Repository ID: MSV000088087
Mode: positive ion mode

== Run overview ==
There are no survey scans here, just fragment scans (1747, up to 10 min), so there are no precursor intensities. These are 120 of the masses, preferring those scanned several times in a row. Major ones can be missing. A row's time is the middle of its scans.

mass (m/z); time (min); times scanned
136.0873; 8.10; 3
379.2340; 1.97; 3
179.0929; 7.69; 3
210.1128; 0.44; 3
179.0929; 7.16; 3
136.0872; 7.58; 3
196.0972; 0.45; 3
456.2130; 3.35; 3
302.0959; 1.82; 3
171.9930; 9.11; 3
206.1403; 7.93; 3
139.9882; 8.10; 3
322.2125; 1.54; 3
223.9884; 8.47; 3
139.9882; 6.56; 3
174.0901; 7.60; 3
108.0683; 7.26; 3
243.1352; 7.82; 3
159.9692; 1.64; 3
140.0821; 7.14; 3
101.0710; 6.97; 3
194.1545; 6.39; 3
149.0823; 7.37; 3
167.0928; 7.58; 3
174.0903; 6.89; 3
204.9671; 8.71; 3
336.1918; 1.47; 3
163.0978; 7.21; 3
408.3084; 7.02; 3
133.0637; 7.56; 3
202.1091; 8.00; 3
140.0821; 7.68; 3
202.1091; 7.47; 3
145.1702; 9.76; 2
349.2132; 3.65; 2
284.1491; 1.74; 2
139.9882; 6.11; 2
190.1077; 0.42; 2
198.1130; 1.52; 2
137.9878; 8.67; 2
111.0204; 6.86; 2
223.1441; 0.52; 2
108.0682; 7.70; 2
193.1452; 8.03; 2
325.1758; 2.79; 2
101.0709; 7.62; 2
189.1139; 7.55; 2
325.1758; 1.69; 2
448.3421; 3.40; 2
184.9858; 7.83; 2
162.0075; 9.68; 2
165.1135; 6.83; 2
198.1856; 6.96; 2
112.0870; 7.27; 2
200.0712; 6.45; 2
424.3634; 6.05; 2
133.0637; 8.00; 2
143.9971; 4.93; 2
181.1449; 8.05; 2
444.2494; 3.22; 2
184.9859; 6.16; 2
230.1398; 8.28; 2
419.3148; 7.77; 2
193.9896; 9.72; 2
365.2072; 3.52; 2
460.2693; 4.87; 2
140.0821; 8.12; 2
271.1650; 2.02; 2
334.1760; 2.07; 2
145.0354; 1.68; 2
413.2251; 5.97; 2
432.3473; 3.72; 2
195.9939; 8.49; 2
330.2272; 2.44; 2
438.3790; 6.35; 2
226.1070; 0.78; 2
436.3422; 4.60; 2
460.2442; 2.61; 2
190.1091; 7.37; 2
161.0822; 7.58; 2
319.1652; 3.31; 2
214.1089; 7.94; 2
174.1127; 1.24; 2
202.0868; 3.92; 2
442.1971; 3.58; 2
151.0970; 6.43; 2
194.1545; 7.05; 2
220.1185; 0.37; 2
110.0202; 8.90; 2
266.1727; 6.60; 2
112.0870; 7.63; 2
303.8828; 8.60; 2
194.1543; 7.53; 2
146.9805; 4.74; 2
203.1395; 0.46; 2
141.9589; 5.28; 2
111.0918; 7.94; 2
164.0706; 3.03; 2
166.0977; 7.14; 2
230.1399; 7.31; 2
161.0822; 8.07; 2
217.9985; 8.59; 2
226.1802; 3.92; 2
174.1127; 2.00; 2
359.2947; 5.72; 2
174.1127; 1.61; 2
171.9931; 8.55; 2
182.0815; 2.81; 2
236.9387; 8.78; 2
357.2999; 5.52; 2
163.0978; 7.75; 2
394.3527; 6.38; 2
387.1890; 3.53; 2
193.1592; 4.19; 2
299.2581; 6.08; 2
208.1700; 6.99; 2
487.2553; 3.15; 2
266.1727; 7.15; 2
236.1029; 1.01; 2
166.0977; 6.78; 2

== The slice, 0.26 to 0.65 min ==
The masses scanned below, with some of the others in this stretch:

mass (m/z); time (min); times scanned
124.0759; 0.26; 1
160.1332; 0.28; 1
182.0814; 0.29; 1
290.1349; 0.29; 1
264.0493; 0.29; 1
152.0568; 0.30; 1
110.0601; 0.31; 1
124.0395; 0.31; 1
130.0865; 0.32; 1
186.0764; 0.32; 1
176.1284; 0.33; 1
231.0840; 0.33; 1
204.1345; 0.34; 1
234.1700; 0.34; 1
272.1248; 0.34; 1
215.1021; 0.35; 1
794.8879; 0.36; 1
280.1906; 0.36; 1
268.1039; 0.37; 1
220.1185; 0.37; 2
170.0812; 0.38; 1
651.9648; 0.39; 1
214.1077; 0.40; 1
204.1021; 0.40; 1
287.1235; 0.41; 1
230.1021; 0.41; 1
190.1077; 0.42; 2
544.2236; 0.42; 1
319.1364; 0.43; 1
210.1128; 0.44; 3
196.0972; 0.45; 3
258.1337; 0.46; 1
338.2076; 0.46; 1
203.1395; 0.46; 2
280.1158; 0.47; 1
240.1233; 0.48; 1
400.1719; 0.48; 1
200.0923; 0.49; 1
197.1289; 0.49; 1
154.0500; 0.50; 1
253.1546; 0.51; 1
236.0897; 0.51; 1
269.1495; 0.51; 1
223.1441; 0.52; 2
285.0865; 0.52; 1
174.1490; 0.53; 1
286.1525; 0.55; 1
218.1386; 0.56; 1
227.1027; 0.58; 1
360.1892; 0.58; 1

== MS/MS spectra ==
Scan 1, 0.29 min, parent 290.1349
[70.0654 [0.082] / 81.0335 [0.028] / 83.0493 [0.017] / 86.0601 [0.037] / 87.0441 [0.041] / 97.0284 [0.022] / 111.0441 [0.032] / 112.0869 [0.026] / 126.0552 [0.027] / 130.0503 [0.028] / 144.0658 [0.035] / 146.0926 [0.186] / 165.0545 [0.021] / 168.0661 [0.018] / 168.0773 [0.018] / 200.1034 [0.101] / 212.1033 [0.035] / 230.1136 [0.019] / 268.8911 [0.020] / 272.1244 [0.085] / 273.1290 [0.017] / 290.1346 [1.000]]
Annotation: Ion formula C11H20N3O6+; adduct and structure open.

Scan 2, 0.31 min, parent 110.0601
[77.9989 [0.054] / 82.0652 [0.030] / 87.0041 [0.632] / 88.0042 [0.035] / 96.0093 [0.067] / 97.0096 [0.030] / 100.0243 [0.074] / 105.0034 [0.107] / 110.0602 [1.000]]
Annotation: Best ion formula, uncertain: C6H8NO+. Possibly formed in the source.

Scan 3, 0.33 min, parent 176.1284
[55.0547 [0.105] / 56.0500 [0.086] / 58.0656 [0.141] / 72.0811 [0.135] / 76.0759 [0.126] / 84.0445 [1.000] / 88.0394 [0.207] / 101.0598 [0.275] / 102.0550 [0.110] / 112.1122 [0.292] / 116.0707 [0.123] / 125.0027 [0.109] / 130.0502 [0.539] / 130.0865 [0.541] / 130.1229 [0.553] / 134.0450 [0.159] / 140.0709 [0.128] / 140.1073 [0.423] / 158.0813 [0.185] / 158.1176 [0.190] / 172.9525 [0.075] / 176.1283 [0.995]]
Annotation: Likely formula C8H17NO3 ([M+H]+, ion C8H18NO3+).
Possible structures for C8H17NO3 [M+H]+ (probability):
- 2-(1-hydroxypropan-2-ylamino)-3-methylbutanoic acid, CC(CO)NC(C(=O)O)C(C)C, p=0.11
- other, p=0.89

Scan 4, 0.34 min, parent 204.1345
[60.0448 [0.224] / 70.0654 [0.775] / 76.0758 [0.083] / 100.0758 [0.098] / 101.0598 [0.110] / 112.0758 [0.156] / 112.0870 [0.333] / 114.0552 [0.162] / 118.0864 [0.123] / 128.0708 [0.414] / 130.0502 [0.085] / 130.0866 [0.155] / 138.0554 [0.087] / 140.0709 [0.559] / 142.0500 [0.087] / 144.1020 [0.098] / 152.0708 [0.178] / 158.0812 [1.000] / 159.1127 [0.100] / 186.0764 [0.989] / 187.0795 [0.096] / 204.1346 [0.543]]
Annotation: Likely formula C8H17N3O3 ([M+H]+, ion C8H18N3O3+). This scan alone may not settle the call.

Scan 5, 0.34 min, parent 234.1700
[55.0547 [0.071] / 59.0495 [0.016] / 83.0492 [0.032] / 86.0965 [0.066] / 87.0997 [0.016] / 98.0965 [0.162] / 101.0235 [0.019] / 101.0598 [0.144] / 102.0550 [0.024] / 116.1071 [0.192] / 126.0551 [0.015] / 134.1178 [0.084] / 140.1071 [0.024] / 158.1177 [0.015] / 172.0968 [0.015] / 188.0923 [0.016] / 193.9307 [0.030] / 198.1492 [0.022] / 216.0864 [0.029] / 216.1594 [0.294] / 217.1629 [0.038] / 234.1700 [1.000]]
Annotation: Likely formula C11H23NO4 ([M+H]+, ion C11H24NO4+).
Possible structures for C11H23NO4 [M+H]+ (probability):
- CC(O)CN(CCCCC(=O)O)CC(C)O (in silico), p=0.11
- other, p=0.89

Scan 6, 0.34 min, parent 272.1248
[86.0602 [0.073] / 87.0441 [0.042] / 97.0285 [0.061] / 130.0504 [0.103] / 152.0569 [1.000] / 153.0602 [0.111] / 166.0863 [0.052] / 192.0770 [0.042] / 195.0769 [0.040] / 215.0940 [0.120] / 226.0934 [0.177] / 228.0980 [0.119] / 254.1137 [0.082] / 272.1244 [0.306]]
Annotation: Elutes with scan 5, and the two masses fit one molecule, C11H23NO4, as [M+H]+ there and [M+K]+ here. Going by this scan only: Best ion formula, uncertain: C11H18N3O5+. This scan alone may not settle the call.

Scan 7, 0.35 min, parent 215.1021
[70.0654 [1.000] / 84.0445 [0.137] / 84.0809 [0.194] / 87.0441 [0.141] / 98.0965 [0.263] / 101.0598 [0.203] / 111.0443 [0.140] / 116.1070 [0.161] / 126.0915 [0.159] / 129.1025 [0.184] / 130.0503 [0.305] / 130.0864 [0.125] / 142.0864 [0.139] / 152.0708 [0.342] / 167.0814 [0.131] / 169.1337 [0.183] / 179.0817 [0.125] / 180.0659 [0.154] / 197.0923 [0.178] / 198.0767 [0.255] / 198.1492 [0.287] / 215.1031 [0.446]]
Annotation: Neutral losses: NH3 to 198.0767, H2O to 197.0923, H2O + NH3 to 180.0659, C3H2O3 to 129.1025. Likely formula C9H14N2O4 ([M+H]+, ion C9H15N2O4+). This scan alone may not settle the call.

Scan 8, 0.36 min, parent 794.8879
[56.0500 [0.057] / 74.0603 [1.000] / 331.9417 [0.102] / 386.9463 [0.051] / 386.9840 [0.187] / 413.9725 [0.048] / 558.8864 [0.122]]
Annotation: Fragments with one fitting formula: 74.0603 C3H8NO+, 56.0500 C3H6N+. Formula: undetermined. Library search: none.

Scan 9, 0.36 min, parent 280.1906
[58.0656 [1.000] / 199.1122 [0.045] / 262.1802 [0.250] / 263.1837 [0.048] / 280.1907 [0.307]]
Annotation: Likely formula C16H25NO3 ([M+H]+, ion C16H26NO3+).
Possible structures for C16H25NO3 [M+H]+ (probability):
- Axomadol, COc1cccc(C2(O)CC(O)CCC2CN(C)C)c1, p=0.13
- CN(C)CC(c1ccc(O)cc1)C1(O)CCCC(O)C1, p=0.08
- CN(C)CC(c1ccc(O)cc1)C1(O)CCC(O)CC1, p=0.04
- other, p=0.75

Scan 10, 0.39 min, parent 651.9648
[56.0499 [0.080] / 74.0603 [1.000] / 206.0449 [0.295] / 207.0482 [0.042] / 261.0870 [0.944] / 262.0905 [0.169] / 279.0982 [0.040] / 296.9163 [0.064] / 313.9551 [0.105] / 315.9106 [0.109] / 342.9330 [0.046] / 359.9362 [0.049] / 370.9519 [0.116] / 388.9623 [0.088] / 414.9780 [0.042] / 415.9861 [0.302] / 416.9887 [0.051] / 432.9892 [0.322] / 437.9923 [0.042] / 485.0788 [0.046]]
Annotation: Fragments with one fitting formula: 74.0603 C3H8NO+, 56.0499 C3H6N+. Formula: undetermined. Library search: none.

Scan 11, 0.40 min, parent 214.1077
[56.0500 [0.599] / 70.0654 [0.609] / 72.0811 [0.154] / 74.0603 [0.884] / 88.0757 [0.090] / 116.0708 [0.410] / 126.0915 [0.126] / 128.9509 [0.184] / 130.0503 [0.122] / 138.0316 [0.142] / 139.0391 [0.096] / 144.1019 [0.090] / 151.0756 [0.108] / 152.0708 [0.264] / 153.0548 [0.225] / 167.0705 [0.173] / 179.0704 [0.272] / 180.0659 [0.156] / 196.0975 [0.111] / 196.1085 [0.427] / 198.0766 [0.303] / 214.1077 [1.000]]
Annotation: Ion formula C10H16NO4+; adduct and structure open.

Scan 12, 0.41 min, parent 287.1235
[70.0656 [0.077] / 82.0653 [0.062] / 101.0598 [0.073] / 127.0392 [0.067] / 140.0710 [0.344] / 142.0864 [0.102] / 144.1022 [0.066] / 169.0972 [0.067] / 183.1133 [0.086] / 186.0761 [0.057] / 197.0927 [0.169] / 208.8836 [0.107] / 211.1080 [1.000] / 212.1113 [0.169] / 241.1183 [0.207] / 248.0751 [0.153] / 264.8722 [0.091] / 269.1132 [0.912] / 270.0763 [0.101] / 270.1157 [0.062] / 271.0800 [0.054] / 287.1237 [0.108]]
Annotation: Likely formula C12H18N2O6 ([M+H]+, ion C12H19N2O6+).

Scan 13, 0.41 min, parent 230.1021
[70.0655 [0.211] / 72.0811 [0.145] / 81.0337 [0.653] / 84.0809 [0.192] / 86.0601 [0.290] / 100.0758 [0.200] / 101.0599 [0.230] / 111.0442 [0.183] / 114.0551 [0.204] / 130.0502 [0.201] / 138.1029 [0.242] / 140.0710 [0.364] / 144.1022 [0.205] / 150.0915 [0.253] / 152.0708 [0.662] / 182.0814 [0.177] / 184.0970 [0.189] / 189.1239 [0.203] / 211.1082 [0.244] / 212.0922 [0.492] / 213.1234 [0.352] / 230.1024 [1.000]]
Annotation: Likely formula C10H15NO5 ([M+H]+, ion C10H16NO5+).

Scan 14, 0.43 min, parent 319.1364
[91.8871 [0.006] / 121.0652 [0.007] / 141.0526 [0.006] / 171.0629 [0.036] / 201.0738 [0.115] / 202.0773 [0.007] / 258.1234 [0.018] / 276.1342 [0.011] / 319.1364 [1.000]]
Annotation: Likely formula C12H24O8 ([M+Na]+, ion C12H24NaO8+).

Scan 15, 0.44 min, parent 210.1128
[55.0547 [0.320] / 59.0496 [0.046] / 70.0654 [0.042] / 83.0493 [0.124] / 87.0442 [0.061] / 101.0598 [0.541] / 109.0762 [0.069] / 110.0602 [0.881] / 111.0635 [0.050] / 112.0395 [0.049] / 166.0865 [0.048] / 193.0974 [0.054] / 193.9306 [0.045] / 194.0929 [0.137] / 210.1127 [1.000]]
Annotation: Ion formula C11H16NO3+; adduct and structure open.
Possible structures for C11H15NO3 [M+H]+ (probability):
- 5-(4-methyl-2-oxo-1-pyridinyl)pentanoic acid, Cc1ccn(CCCCC(=O)O)c(=O)c1, p=0.06
- 5-(3-methyl-2-oxo-1-pyridinyl)pentanoic acid, Cc1cccn(CCCCC(=O)O)c1=O, p=0.04
- other, p=0.90

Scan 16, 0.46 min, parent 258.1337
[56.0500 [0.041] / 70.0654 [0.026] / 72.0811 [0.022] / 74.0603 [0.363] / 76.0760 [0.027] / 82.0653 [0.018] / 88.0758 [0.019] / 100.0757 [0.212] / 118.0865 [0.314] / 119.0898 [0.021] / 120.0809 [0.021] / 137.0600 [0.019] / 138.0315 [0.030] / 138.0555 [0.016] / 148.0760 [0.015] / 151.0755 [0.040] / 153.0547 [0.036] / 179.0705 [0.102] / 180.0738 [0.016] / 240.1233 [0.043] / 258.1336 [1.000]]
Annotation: Likely formula C12H19NO5 ([M+H]+, ion C12H20NO5+).
Possible structures for C12H19NO5 [M+H]+ (probability):
- COc1cc(O)ccc1OCC(O)CNCCO (in silico), p=0.13
- other, p=0.87

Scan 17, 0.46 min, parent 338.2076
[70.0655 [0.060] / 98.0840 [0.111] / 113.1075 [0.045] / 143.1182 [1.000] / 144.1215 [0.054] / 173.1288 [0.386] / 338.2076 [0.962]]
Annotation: Likely formula C17H27N3O4 ([M+H]+, ion C17H28N3O4+).

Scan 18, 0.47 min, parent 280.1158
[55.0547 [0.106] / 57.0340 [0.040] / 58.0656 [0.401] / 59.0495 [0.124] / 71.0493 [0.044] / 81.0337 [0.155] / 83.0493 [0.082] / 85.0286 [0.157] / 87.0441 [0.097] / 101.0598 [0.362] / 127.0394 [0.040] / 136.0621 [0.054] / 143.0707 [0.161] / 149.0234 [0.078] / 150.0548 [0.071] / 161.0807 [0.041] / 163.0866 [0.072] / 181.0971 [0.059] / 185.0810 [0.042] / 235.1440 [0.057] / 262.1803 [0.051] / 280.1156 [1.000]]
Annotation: Appears at about the same time as scan 16, and the two masses fit one molecule, C12H19NO5, as [M+H]+ there and [M+Na]+ here. That would make the ion C12H19NNaO5+.

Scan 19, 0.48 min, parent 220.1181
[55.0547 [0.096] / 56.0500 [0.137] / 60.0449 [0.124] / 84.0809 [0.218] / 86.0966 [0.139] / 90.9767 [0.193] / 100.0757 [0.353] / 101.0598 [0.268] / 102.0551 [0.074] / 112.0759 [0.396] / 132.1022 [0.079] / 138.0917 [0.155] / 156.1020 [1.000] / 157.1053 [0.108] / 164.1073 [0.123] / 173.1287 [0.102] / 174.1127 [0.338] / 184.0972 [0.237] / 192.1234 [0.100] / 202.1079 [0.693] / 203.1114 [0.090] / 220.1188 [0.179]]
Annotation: Likely formula C9H17NO5 ([M+H]+, ion C9H18NO5+).

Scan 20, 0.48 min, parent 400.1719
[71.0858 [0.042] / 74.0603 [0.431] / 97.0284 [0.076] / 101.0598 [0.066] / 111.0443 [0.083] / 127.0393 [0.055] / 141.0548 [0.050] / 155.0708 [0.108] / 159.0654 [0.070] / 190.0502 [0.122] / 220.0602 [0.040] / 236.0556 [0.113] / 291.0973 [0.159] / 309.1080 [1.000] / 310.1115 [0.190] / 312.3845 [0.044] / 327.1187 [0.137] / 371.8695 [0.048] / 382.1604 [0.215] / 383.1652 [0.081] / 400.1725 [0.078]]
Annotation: Likely formula C17H25N3O8 ([M+H]+, ion C17H26N3O8+).
Possible structures for C17H25N3O8 [M+H]+ (probability):
- CC(O)C(=O)Nc1cc(C(=O)NCC(O)CO)cc(C(=O)NCC(O)CO)c1 (in silico), p=0.11
- CC(O)C(=O)Nc1cc(C(=O)NC(CO)CO)cc(C(=O)NC(CO)CO)c1, p=0.09
- other, p=0.80

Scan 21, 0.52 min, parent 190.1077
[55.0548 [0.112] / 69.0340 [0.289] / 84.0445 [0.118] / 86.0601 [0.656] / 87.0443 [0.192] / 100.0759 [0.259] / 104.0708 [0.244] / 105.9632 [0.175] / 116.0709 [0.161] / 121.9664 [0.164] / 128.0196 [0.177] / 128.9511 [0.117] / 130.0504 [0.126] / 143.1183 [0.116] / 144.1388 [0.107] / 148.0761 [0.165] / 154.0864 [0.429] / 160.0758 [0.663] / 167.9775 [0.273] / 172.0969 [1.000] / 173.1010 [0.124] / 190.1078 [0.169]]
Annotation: Ion formula C8H16NO4+; adduct and structure open.

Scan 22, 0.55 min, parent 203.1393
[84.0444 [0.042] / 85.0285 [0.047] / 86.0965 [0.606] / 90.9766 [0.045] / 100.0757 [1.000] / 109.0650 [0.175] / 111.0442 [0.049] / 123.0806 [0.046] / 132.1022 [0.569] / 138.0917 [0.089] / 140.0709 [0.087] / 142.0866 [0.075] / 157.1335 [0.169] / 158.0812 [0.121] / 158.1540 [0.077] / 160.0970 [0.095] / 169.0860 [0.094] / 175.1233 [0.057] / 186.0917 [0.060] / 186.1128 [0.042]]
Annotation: Likely formula C9H18N2O3 ([M+H]+, ion C9H19N2O3+).
Possible structures for C9H18N2O3 [M+H]+ (probability):
- Ala-Leu, CC(C)CC(NC(=O)C(C)N)C(=O)O, p=0.11
- Ala-Ile, CCC(C)C(NC(=O)C(C)N)C(=O)O, p=0.08
- other, p=0.81

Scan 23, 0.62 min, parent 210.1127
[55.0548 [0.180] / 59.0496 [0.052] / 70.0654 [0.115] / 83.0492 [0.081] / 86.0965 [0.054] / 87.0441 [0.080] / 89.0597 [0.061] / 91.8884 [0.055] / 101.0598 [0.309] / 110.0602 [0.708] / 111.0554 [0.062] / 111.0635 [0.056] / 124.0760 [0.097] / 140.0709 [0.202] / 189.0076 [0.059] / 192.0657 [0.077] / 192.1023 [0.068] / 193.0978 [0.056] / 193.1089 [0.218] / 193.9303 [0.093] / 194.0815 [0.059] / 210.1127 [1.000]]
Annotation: Ion formula C11H16NO3+; adduct and structure open.

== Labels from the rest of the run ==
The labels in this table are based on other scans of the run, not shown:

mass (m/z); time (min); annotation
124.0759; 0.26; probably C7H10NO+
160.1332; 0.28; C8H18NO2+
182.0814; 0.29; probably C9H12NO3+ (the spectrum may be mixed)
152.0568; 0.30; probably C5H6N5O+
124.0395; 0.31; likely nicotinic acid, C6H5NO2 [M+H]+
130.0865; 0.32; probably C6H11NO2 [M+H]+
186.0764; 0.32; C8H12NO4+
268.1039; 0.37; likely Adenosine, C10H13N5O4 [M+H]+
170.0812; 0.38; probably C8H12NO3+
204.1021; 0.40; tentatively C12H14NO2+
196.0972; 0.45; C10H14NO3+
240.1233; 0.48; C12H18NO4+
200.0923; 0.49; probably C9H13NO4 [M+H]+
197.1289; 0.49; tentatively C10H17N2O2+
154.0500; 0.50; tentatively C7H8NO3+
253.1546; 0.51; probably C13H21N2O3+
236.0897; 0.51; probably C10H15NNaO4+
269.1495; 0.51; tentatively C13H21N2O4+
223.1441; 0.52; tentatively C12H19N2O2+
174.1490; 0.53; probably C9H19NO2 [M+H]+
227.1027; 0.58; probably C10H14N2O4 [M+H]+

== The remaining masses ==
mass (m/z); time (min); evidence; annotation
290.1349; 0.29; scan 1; C11H20N3O6+
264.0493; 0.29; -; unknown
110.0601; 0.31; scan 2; tentatively C6H8NO+
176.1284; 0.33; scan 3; probably C8H17NO3 [M+H]+
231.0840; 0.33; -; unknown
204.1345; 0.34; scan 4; probably C8H17N3O3 [M+H]+
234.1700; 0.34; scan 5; probably C11H23NO4 [M+H]+
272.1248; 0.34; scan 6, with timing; tentatively C11H18N3O5+, though it may just be [M+K]+ of the molecule that gives 234.1700 (C11H23NO4)
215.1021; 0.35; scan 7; probably C9H14N2O4 [M+H]+
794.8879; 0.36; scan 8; unknown
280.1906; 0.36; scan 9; probably C16H25NO3 [M+H]+
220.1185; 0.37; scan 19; probably C9H17NO5 [M+H]+
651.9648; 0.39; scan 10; unknown
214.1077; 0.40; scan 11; C10H16NO4+
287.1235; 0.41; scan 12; probably C12H18N2O6 [M+H]+
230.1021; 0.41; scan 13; probably C10H15NO5 [M+H]+
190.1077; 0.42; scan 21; C8H16NO4+
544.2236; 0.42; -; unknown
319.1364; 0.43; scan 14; probably C12H24O8 [M+Na]+
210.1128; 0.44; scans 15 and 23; C11H16NO3+
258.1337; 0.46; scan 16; probably C12H19NO5 [M+H]+
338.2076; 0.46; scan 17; probably C17H27N3O4 [M+H]+
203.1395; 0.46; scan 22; probably C9H18N2O3 [M+H]+
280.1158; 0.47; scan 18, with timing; probably [M+Na]+ of the molecule that gives 258.1337 (C12H19NO5)
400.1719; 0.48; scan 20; probably C17H25N3O8 [M+H]+
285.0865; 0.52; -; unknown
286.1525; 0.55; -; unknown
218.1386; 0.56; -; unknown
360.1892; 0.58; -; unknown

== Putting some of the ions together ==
- At 0.46 min, 2 masses probably come from one molecule, C12H19NO5: 258.1337 [M+H]+ and 280.1158 [M+Na]+.